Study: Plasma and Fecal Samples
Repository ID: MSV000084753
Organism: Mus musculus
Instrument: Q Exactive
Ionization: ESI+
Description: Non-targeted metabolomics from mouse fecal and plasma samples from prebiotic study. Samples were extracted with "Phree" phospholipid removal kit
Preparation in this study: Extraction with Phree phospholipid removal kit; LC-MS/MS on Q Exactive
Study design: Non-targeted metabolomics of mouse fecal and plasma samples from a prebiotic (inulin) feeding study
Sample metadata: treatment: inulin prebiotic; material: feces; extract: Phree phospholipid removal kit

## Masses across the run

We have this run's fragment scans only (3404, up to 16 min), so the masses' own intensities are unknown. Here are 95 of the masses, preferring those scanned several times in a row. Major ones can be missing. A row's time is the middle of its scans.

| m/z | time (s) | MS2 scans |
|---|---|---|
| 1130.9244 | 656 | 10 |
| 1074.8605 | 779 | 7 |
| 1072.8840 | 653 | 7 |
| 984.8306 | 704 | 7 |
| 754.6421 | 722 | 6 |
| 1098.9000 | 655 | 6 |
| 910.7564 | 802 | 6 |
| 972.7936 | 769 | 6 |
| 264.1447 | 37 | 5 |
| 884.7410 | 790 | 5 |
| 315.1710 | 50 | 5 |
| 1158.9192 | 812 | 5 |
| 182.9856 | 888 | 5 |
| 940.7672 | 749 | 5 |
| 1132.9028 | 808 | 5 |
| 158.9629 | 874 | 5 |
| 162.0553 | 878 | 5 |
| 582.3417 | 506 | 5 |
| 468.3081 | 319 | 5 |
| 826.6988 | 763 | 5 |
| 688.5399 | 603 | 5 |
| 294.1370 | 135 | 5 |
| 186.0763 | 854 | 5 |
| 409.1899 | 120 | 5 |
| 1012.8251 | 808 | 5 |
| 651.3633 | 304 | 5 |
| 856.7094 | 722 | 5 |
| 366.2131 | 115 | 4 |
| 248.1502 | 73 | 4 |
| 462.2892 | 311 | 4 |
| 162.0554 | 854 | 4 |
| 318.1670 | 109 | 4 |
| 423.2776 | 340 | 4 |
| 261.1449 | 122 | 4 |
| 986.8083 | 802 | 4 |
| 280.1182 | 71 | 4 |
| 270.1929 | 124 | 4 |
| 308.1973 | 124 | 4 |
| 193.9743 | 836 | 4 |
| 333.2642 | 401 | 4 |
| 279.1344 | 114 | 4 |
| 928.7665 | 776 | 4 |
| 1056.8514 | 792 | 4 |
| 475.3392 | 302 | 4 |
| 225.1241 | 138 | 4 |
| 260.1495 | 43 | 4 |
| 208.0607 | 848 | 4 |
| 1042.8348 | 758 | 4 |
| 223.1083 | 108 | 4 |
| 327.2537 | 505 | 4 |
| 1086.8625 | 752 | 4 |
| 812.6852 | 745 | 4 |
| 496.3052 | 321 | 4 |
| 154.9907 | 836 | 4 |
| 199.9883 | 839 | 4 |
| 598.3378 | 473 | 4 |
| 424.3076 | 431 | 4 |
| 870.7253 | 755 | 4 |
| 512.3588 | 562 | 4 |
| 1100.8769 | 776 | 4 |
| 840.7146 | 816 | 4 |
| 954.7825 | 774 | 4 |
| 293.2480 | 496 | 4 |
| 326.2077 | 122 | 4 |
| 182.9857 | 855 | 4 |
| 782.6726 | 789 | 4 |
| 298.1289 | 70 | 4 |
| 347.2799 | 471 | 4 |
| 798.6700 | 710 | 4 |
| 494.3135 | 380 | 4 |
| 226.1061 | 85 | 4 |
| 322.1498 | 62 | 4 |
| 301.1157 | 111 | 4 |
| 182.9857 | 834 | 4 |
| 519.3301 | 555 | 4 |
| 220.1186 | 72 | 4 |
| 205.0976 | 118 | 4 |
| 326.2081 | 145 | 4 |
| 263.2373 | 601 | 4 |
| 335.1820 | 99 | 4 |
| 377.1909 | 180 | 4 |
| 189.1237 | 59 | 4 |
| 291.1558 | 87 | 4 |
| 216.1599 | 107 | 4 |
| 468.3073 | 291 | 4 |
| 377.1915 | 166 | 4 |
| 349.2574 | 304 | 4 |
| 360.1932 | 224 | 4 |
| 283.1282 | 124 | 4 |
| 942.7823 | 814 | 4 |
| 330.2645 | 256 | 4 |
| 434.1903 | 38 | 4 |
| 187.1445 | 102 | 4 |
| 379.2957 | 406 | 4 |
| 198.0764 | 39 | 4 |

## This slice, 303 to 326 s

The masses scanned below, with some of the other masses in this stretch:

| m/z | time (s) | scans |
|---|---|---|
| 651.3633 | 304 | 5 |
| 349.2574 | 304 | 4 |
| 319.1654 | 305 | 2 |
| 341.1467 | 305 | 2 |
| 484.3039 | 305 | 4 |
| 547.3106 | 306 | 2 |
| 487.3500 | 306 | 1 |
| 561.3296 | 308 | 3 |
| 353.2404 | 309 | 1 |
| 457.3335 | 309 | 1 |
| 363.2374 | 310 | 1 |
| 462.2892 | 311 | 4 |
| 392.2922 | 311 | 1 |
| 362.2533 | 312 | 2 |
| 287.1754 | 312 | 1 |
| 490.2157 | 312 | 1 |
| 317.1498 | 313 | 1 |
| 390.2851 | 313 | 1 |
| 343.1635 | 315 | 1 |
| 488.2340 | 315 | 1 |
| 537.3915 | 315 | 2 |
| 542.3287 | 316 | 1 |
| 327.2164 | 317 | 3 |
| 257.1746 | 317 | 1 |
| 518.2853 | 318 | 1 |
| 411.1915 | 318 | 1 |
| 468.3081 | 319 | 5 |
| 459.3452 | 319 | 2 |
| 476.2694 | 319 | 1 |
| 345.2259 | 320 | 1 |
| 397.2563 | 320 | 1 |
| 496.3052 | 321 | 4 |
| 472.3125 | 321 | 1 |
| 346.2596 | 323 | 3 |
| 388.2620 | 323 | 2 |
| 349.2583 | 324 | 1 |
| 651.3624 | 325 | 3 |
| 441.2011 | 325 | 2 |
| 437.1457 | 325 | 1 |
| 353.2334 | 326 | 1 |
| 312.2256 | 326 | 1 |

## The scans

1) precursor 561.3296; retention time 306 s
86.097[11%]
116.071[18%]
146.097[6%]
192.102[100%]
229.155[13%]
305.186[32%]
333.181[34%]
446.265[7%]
Best ion formula, uncertain: C29H45N4O7+. Confidence 0.62.
Peaks:
- m/z 86.097 C5H12N+
- m/z 116.071 C5H10NO2+
- m/z 146.097 C10H12N+
- m/z 192.102 C11H14NO2+
- m/z 229.155 C11H21N2O3+
- m/z 305.186 C17H25N2O3+
- m/z 333.181 C18H25N2O4+
- m/z 446.265 C24H36N3O5+

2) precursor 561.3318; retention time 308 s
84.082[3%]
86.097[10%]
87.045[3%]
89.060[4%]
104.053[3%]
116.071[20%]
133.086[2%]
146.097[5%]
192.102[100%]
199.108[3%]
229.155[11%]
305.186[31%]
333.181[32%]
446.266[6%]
Best ion formula, uncertain: C29H45N4O7+. Confidence 0.62.
Peaks:
- m/z 86.097 C5H12N+
- m/z 116.071 C5H10NO2+
- m/z 146.097 C10H12N+
- m/z 192.102 C11H14NO2+
- m/z 229.155 C11H21N2O3+
- m/z 305.186 C17H25N2O3+
- m/z 333.181 C18H25N2O4+
- m/z 446.266 C24H36N3O5+

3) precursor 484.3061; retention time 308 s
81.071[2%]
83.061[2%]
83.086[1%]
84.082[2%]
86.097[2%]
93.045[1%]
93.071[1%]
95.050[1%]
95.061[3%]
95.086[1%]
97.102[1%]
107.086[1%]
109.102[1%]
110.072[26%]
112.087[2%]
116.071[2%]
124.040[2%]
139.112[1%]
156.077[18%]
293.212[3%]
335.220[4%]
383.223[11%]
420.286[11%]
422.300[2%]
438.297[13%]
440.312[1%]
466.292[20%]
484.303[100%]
By mass alone: 156.077 C6H10N3O2+, 139.112 C9H15O+, 124.040 C6H6NO2+, 116.071 C5H10NO2+, 95.086 C7H11+, 95.061 C5H7N2+, 86.097 C5H12N+, 84.082 C5H10N+, 83.061 C4H7N2+, 81.071 C6H9+. No formula scored well. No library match.

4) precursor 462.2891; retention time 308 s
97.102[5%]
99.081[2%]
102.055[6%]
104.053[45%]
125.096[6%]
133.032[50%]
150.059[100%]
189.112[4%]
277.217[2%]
Best ion formula, uncertain: C23H44NO6S+. Confidence 0.72.
Peaks:
- m/z 97.102 C7H13+
- m/z 102.055 C4H8NO2+
- m/z 104.053 C4H10NS+
- m/z 125.096 C8H13O+
- m/z 133.032 C5H9O2S+
- m/z 150.059 C5H12NO2S+

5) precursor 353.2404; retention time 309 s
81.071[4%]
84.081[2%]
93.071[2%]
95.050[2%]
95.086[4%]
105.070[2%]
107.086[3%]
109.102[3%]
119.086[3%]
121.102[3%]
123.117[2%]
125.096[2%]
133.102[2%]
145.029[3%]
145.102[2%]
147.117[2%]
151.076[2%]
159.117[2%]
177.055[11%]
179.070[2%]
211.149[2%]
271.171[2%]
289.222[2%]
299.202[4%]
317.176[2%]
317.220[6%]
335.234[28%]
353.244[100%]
Neutral losses: 2 H2O to 317.220. By mass alone: 147.117 C11H15+, 145.102 C11H13+, 133.102 C10H13+, 125.096 C8H13O+, 123.117 C9H15+, 121.102 C9H13+, 119.086 C9H11+, 109.102 C8H13+, 107.086 C8H11+, 105.070 C8H9+, 95.086 C7H11+, 95.050 C6H7O+, 93.071 C7H9+, 84.081 C5H10N+, 81.071 C6H9+. No formula scored well. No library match.

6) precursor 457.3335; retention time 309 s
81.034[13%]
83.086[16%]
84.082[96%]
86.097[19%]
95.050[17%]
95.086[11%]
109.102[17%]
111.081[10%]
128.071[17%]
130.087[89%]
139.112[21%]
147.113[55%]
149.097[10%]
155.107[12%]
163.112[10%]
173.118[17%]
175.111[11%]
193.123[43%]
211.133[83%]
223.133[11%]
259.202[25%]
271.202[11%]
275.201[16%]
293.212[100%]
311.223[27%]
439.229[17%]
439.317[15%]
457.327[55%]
By mass alone: 163.112 C11H15O+, 149.097 C10H13O+, 147.113 C6H15N2O2+, 139.112 C9H15O+, 130.087 C6H12NO2+, 128.071 C6H10NO2+, 111.081 C7H11O+, 109.102 C8H13+, 95.086 C7H11+, 95.050 C6H7O+, 86.097 C5H12N+, 84.082 C5H10N+, 83.086 C6H11+, 81.034 C5H5O+. Often a marker: 86.097 (leucine or isoleucine immonium), 84.082 (lysine or pipecolate immonium); isomers are possible. No formula scored well. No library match.

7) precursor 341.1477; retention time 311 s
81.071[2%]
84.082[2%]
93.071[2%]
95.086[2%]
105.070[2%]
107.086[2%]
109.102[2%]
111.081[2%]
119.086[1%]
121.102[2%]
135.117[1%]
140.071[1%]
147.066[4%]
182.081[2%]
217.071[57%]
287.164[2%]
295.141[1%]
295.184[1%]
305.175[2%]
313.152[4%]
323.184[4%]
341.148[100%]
Best ion formula, uncertain: C17H22N2NaO4+. Confidence 0.54.
Peaks:
- m/z 147.066 C6H11O4+
- m/z 217.071 C10H12NNaO3+•
- m/z 313.152 C16H22N2NaO3+
- m/z 341.148 C17H22N2NaO4+ (precursor)

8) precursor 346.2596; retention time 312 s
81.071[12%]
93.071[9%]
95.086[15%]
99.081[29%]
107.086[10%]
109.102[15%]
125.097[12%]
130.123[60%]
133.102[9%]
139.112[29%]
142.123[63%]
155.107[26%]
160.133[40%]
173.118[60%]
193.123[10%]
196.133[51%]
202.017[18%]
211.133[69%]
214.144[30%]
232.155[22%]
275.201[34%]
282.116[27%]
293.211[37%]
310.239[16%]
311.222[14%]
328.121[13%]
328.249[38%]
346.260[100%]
The ion is C18H36NO5+. This ion alone may not settle the call. Confidence 0.95.
Peaks:
- m/z 81.071 C6H9+
- m/z 93.071 C7H9+
- m/z 95.086 C7H11+
- m/z 99.081 C6H11O+
- m/z 107.086 C8H11+
- m/z 109.102 C8H13+
- m/z 125.097 C8H13O+
- m/z 130.123 C7H16NO+
- m/z 133.102 C10H13+
- m/z 139.112 C9H15O+
- m/z 142.123 C8H16NO+
- m/z 155.107 C9H15O2+
- m/z 160.133 C8H18NO2+
- m/z 173.118 C9H17O3+
- m/z 214.144 C11H20NO3+
- m/z 232.155 C11H22NO4+
- m/z 275.201 C18H27O2+
- m/z 293.211 C18H29O3+
- m/z 310.239 C18H32NO3+
- m/z 311.222 C18H31O4+
- m/z 328.249 C18H34NO4+
- m/z 346.260 C18H36NO5+ (precursor)

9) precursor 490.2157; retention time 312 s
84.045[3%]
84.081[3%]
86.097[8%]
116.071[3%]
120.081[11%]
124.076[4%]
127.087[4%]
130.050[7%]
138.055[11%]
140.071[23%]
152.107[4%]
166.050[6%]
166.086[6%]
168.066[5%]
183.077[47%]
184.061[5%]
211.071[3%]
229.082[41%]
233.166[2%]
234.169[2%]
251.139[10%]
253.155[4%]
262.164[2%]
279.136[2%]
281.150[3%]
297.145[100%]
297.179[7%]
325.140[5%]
By mass alone: 130.050 C5H8NO3+, 120.081 C8H10N+, 86.097 C5H12N+. No formula scored well. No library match.

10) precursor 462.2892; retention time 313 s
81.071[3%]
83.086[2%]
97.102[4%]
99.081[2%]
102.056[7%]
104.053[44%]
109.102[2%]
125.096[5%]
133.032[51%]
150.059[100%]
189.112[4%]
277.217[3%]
Best ion formula, uncertain: C23H44NO6S+. Confidence 0.72.
Peaks:
- m/z 97.102 C7H13+
- m/z 102.056 C4H8NO2+
- m/z 104.053 C4H10NS+
- m/z 125.096 C8H13O+
- m/z 133.032 C5H9O2S+
- m/z 150.059 C5H12NO2S+

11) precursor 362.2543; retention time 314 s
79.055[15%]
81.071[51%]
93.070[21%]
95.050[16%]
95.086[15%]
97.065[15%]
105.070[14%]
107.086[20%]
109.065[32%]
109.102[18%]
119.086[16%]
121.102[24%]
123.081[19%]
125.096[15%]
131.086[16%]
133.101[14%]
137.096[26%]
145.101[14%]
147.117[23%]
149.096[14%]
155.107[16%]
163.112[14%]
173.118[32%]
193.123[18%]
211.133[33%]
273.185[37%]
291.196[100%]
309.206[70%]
Ion C18H36NO6+, likely [M+NH4]+ of C18H32O6; structure open. Confidence 0.98.
Ranked candidates for C18H32O6 [M+NH4]+:
- delta14-10-PhytoF, CCC(O)C=CC1OC(C(O)CCCCCCCC(=O)O)CC1O: 0.13
- delta14-9-PhytoF, CCC(O)C=CC(O)C1CC(O)C(CCCCCCCC(=O)O)O1: 0.09
- delta10-13-PhytoF, CCC1OC(C(O)C=CC(O)CCCCCCCC(=O)O)CC1O: 0.04
- FA 18:2+4O, CCC(O)C1CC(O)C(C=CC(O)CCCCCCCC(=O)O)O1: 0.04
- other: 0.70
Peaks:
- m/z 79.055 C6H7+
- m/z 81.071 C6H9+
- m/z 93.070 C7H9+
- m/z 95.050 C6H7O+
- m/z 95.086 C7H11+
- m/z 97.065 C6H9O+
- m/z 105.070 C8H9+
- m/z 107.086 C8H11+
- m/z 109.065 C7H9O+
- m/z 109.102 C8H13+
- m/z 119.086 C9H11+
- m/z 121.102 C9H13+
- m/z 123.081 C8H11O+
- m/z 125.096 C8H13O+
- m/z 131.086 C10H11+
- m/z 133.101 C10H13+
- m/z 137.096 C9H13O+
- m/z 145.101 C11H13+
- m/z 147.117 C11H15+
- m/z 149.096 C10H13O+
- m/z 155.107 C9H15O2+
- m/z 163.112 C11H15O+
- m/z 173.118 C9H17O3+
- m/z 193.123 C12H17O2+
- m/z 273.185 C18H25O2+
- m/z 291.196 C18H27O3+
- m/z 309.206 C18H29O4+

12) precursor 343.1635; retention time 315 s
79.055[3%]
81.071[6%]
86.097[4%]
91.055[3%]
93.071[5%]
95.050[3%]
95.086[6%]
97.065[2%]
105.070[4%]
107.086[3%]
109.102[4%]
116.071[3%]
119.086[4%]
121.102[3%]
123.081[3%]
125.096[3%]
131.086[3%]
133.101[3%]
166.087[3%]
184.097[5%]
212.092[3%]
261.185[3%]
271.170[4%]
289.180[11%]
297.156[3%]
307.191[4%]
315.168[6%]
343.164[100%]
Ion C17H24N2NaO4+, likely [M+Na]+ of C17H24N2O4; structure open. This ion alone may not settle the call. Confidence 0.86.
Peaks:
- m/z 79.055 C6H7+
- m/z 81.071 C6H9+
- m/z 86.097 C5H12N+
- m/z 91.055 C7H7+
- m/z 93.071 C7H9+
- m/z 95.050 C6H7O+
- m/z 95.086 C7H11+
- m/z 97.065 C6H9O+
- m/z 105.070 C8H9+
- m/z 107.086 C8H11+
- m/z 109.102 C8H13+
- m/z 116.071 C5H10NO2+
- m/z 119.086 C9H11+
- m/z 121.102 C9H13+
- m/z 123.081 C8H11O+
- m/z 125.096 C8H13O+
- m/z 131.086 C10H11+
- m/z 133.101 C10H13+
- m/z 166.087 C9H12NO2+
- m/z 184.097 C9H14NO3+
- m/z 212.092 C10H14NO4+
- m/z 315.168 C16H24N2NaO3+
- m/z 343.164 C17H24N2NaO4+ (precursor)

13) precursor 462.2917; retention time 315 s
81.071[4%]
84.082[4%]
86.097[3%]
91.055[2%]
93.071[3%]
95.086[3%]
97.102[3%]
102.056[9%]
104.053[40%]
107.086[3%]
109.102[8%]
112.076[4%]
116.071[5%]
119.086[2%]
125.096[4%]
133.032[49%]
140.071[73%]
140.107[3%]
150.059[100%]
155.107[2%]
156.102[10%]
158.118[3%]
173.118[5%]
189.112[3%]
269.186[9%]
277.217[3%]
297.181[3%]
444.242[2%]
Best ion formula, uncertain: C23H44NO6S+. A better scan would help confirm this. Confidence 0.70.
Peaks:
- m/z 81.071 C6H9+
- m/z 84.082 C5H10N+
- m/z 102.056 C4H8NO2+
- m/z 104.053 C4H10NS+
- m/z 109.102 C8H13+
- m/z 116.071 C5H10NO2+
- m/z 133.032 C5H9O2S+
- m/z 140.071 C7H10NO2+
- m/z 150.059 C5H12NO2S+
- m/z 156.102 C8H14NO2+
- m/z 173.118 C9H17O3+

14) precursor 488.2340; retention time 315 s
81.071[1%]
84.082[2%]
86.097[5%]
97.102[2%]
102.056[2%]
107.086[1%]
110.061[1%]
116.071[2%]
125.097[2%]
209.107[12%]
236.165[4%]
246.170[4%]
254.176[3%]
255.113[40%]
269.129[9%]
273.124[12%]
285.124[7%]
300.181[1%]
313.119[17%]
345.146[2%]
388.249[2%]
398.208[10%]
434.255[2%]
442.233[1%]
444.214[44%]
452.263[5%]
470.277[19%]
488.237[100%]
By mass alone: 125.097 C8H13O+, 102.056 C4H8NO2+, 97.102 C7H13+, 86.097 C5H12N+, 84.082 C5H10N+. No formula scored well. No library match.

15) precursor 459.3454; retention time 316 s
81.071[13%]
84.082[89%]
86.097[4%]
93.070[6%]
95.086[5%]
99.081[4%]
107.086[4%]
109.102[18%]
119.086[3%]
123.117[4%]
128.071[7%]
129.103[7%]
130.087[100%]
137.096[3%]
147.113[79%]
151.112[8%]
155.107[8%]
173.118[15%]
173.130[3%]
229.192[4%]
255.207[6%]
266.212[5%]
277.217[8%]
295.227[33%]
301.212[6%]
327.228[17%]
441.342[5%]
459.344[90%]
Ion C24H47N2O6+, likely [M+H]+ of C24H46N2O6; structure open. Confidence 0.71.
Peaks:
- m/z 81.071 C6H9+
- m/z 84.082 C5H10N+
- m/z 93.070 C7H9+
- m/z 95.086 C7H11+
- m/z 109.102 C8H13+
- m/z 123.117 C9H15+
- m/z 128.071 C6H10NO2+
- m/z 129.103 C6H13N2O+
- m/z 130.087 C6H12NO2+
- m/z 147.113 C6H15N2O2+
- m/z 151.112 C10H15O+
- m/z 155.107 C9H15O2+
- m/z 173.118 C9H17O3+
- m/z 255.207 C14H27N2O2+
- m/z 266.212 C16H28NO2+
- m/z 295.227 C18H31O3+
- m/z 301.212 C15H29N2O4+
- m/z 327.228 C17H31N2O4+
- m/z 459.344 C24H47N2O6+ (precursor)

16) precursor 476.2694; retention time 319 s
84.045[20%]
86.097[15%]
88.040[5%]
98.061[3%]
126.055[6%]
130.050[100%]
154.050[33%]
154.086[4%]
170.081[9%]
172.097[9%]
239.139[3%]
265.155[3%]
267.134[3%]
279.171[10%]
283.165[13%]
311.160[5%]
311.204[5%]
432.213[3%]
By mass alone: 130.050 C5H8NO3+, 126.055 C6H8NO2+, 86.097 C5H12N+, 84.045 C4H6NO+. Often a marker: 84.045 (glutamate or glutamine fragment); isomers are possible. No formula scored well. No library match.

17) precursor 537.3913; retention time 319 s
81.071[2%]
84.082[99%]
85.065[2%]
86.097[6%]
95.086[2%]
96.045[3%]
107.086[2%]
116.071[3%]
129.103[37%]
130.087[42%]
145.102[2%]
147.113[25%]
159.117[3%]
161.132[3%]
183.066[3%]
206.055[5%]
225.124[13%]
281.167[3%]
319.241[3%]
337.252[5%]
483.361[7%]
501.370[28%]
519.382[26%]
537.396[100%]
[M+H]+, C30H52N2O6, CC(CCC(=O)NC(CCCCN)C(=O)O)C1CCC2C3C(O)CC4CC(O)CCC4(C)C3CC(O)C12C, Lys-CA [level 2] Could also be Lys-bMCA (CC(CCC(=O)NC(CCCCN)C(=O)O)C1CCC2C3C(O)C(O)C4CC(O)CCC4(C)C3CCC12C).
Peaks:
- m/z 81.071 C6H9+
- m/z 84.082 C5H10N+
- m/z 85.065 C5H9O+
- m/z 86.097 C5H12N+
- m/z 95.086 C7H11+
- m/z 107.086 C8H11+
- m/z 129.103 C6H13N2O+
- m/z 130.087 C6H12NO2+
- m/z 145.102 C11H13+
- m/z 147.113 C6H15N2O2+
- m/z 159.117 C12H15+
- m/z 161.132 C12H17+
- m/z 483.361 C30H47N2O3+
- m/z 501.370 C30H49N2O4+
- m/z 519.382 C30H51N2O5+
- m/z 537.396 C30H53N2O6+ (precursor)

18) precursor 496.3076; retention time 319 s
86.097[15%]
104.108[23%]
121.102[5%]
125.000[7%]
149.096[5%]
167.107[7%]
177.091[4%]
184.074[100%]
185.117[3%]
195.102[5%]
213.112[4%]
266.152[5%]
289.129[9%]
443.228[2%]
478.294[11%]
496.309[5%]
By mass alone: 104.108 C5H14NO+, 86.097 C5H12N+. Often a marker: 104.108 (choline); isomers are possible. No formula scored well. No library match.

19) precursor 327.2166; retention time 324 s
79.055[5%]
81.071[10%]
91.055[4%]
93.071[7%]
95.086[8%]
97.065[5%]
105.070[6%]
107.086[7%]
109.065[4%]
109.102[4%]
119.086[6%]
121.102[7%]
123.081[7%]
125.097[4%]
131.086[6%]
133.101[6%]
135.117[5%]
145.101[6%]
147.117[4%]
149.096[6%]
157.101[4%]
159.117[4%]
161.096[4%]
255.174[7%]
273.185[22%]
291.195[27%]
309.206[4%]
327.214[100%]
Elutes with scan 11, and together they fit one molecule, C18H32O6, as [M+NH4]+ there and [M+H-H2O]+ here. Without that clue: Neutral losses: H2O to 309.206, 2 H2O to 291.195, 3 H2O to 273.185. By mass alone: 147.117 C11H15+, 135.117 C10H15+, 133.101 C10H13+, 125.097 C8H13O+, 123.081 C8H11O+, 121.102 C9H13+, 119.086 C9H11+, 109.102 C8H13+, 109.065 C7H9O+, 107.086 C8H11+, 105.070 C8H9+, 97.065 C6H9O+, 95.086 C7H11+, 93.071 C7H9+, 91.055 C7H7+, 81.071 C6H9+, 79.055 C6H7+. Often a marker: 91.055 (benzyl or tropylium); isomers are possible. No formula scored well. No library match.

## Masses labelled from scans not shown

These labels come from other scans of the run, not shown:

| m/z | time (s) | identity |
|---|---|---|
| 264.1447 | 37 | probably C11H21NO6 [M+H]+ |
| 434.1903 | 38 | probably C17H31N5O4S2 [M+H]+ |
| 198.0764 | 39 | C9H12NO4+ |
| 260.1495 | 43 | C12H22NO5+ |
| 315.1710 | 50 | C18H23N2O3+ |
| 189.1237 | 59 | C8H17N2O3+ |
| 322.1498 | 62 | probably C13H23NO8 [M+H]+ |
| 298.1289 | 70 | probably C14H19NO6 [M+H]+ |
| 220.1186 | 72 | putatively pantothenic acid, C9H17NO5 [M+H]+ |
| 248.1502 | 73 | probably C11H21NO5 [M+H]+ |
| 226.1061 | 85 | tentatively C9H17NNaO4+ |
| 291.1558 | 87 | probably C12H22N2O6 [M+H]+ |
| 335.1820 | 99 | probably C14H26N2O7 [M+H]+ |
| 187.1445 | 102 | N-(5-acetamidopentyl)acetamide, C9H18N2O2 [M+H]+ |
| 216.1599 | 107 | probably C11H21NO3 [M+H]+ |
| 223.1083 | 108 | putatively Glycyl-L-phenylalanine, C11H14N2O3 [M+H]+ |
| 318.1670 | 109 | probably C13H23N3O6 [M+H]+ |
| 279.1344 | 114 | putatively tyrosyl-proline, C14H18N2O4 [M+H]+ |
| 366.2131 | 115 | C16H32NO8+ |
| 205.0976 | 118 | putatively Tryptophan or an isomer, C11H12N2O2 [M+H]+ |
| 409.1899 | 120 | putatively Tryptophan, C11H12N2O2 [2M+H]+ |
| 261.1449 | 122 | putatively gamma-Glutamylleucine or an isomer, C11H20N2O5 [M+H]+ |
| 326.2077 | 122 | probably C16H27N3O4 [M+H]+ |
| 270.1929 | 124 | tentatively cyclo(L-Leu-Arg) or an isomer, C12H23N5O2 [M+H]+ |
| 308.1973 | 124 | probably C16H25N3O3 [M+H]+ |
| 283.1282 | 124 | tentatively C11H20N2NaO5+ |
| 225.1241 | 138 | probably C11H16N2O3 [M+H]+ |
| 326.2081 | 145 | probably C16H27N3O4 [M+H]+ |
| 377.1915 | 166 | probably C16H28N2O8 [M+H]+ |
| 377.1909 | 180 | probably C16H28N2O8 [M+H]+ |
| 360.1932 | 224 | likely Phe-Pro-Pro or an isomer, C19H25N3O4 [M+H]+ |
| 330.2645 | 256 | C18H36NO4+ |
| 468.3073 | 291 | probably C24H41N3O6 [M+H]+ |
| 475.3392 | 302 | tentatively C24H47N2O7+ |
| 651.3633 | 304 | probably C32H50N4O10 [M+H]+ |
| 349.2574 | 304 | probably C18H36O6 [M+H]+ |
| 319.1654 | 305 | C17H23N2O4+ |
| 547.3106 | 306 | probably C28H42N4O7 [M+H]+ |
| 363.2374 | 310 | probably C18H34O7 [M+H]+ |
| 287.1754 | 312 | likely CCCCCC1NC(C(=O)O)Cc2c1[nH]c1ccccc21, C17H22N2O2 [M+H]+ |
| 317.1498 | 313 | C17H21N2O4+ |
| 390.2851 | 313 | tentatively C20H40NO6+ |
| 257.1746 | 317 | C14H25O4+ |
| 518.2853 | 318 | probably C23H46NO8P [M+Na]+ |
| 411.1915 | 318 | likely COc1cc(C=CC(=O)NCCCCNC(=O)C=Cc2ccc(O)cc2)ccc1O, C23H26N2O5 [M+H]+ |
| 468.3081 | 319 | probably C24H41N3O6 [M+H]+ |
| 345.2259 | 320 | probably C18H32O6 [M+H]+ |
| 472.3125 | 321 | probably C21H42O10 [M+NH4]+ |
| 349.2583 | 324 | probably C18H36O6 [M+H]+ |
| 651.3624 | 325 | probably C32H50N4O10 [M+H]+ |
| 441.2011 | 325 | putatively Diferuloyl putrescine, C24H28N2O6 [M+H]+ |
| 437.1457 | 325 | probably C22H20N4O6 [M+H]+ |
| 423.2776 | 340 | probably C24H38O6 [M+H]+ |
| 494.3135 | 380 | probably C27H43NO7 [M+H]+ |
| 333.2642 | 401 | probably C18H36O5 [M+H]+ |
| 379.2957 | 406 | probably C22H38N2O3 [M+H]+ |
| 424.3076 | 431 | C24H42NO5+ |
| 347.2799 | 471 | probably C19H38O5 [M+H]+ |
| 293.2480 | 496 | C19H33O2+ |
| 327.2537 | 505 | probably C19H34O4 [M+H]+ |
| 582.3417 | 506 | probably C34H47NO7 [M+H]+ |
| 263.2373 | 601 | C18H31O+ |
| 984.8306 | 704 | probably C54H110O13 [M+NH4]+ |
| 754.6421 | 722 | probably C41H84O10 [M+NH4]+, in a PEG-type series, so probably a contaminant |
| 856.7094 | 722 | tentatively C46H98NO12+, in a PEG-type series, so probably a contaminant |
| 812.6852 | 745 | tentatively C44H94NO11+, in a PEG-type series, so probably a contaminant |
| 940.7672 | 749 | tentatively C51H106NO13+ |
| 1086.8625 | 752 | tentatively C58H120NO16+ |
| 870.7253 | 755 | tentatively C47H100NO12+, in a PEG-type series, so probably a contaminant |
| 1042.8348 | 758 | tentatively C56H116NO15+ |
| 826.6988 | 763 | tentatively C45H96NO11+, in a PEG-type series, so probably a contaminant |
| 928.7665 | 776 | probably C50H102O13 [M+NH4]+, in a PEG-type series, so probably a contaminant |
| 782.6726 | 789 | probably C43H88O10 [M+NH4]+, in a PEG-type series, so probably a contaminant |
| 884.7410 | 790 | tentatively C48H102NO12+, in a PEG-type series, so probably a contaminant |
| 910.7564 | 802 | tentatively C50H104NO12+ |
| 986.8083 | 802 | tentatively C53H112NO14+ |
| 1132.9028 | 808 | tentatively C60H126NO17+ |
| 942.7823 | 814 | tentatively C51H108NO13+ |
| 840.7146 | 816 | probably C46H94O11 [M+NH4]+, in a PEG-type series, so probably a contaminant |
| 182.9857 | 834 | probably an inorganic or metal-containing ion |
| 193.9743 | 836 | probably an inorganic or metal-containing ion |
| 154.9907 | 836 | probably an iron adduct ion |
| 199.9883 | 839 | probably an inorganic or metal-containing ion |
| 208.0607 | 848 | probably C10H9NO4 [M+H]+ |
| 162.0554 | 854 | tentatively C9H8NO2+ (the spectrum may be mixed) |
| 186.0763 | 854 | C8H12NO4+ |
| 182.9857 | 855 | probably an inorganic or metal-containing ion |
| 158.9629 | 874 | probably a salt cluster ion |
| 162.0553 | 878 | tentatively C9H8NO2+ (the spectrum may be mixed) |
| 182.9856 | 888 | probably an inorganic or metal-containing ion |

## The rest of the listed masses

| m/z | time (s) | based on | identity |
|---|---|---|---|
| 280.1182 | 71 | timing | probably [M+H-H2O]+ of the molecule that gives 298.1289 (C14H19NO6) |
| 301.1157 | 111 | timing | probably [M+Na]+ of the molecule that gives 279.1344 (putatively tyrosyl-proline) |
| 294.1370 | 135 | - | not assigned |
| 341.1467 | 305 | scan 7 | tentatively C17H22N2NaO4+ |
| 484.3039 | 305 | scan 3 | not assigned |
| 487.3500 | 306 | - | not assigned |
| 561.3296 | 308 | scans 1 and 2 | tentatively C29H45N4O7+ |
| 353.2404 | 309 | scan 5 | not assigned |
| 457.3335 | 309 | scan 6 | not assigned |
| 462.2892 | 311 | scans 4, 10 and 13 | tentatively C23H44NO6S+ |
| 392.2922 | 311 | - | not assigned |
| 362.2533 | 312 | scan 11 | probably C18H32O6 [M+NH4]+ |
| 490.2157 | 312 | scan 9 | not assigned |
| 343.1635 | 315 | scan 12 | probably C17H24N2O4 [M+Na]+ |
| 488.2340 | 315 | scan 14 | not assigned |
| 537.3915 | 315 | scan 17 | putatively Lys-CA or an isomer, C30H52N2O6 [M+H]+ |
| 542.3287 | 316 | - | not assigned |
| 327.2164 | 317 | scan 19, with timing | probably [M+H-H2O]+ of the molecule that gives 362.2533 (C18H32O6) |
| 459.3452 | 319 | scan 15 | probably C24H46N2O6 [M+H]+ |
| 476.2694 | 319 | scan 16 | not assigned |
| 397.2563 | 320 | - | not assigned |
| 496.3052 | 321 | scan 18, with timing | probably [M+H]+ of the molecule that gives 518.2853 (C23H46NO8P) |
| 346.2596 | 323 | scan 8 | probably C18H36NO5+ |
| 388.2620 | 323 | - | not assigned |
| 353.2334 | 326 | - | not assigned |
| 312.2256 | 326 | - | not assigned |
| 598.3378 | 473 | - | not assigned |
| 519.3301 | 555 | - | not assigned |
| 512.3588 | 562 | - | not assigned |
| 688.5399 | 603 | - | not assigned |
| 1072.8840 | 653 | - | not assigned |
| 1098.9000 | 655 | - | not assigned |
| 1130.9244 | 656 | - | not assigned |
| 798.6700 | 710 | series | probably an ethoxylated polymer, in a series with steps of C2H4O |
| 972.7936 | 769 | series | probably an ethoxylated polymer, in a series with steps of C2H4O |
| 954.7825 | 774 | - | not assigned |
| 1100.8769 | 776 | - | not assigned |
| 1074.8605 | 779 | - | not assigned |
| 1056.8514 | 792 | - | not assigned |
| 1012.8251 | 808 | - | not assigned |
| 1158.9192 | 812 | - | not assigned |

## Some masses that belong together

- At 70 s, 2 masses probably come from one molecule, C14H19NO6: 298.1289 [M+H]+ and 280.1182 [M+H-H2O]+.
- At 114 s, 2 masses probably come from one molecule, putatively tyrosyl-proline (C14H18N2O4): 279.1344 [M+H]+ and 301.1157 [M+Na]+.
- At 312 s, 2 masses probably come from one molecule, C18H32O6: 362.2533 [M+NH4]+ and 327.2164 [M+H-H2O]+.
- At 318 s, 2 masses probably come from one molecule, C23H46NO8P: 518.2853 [M+Na]+ and 496.3052 [M+H]+.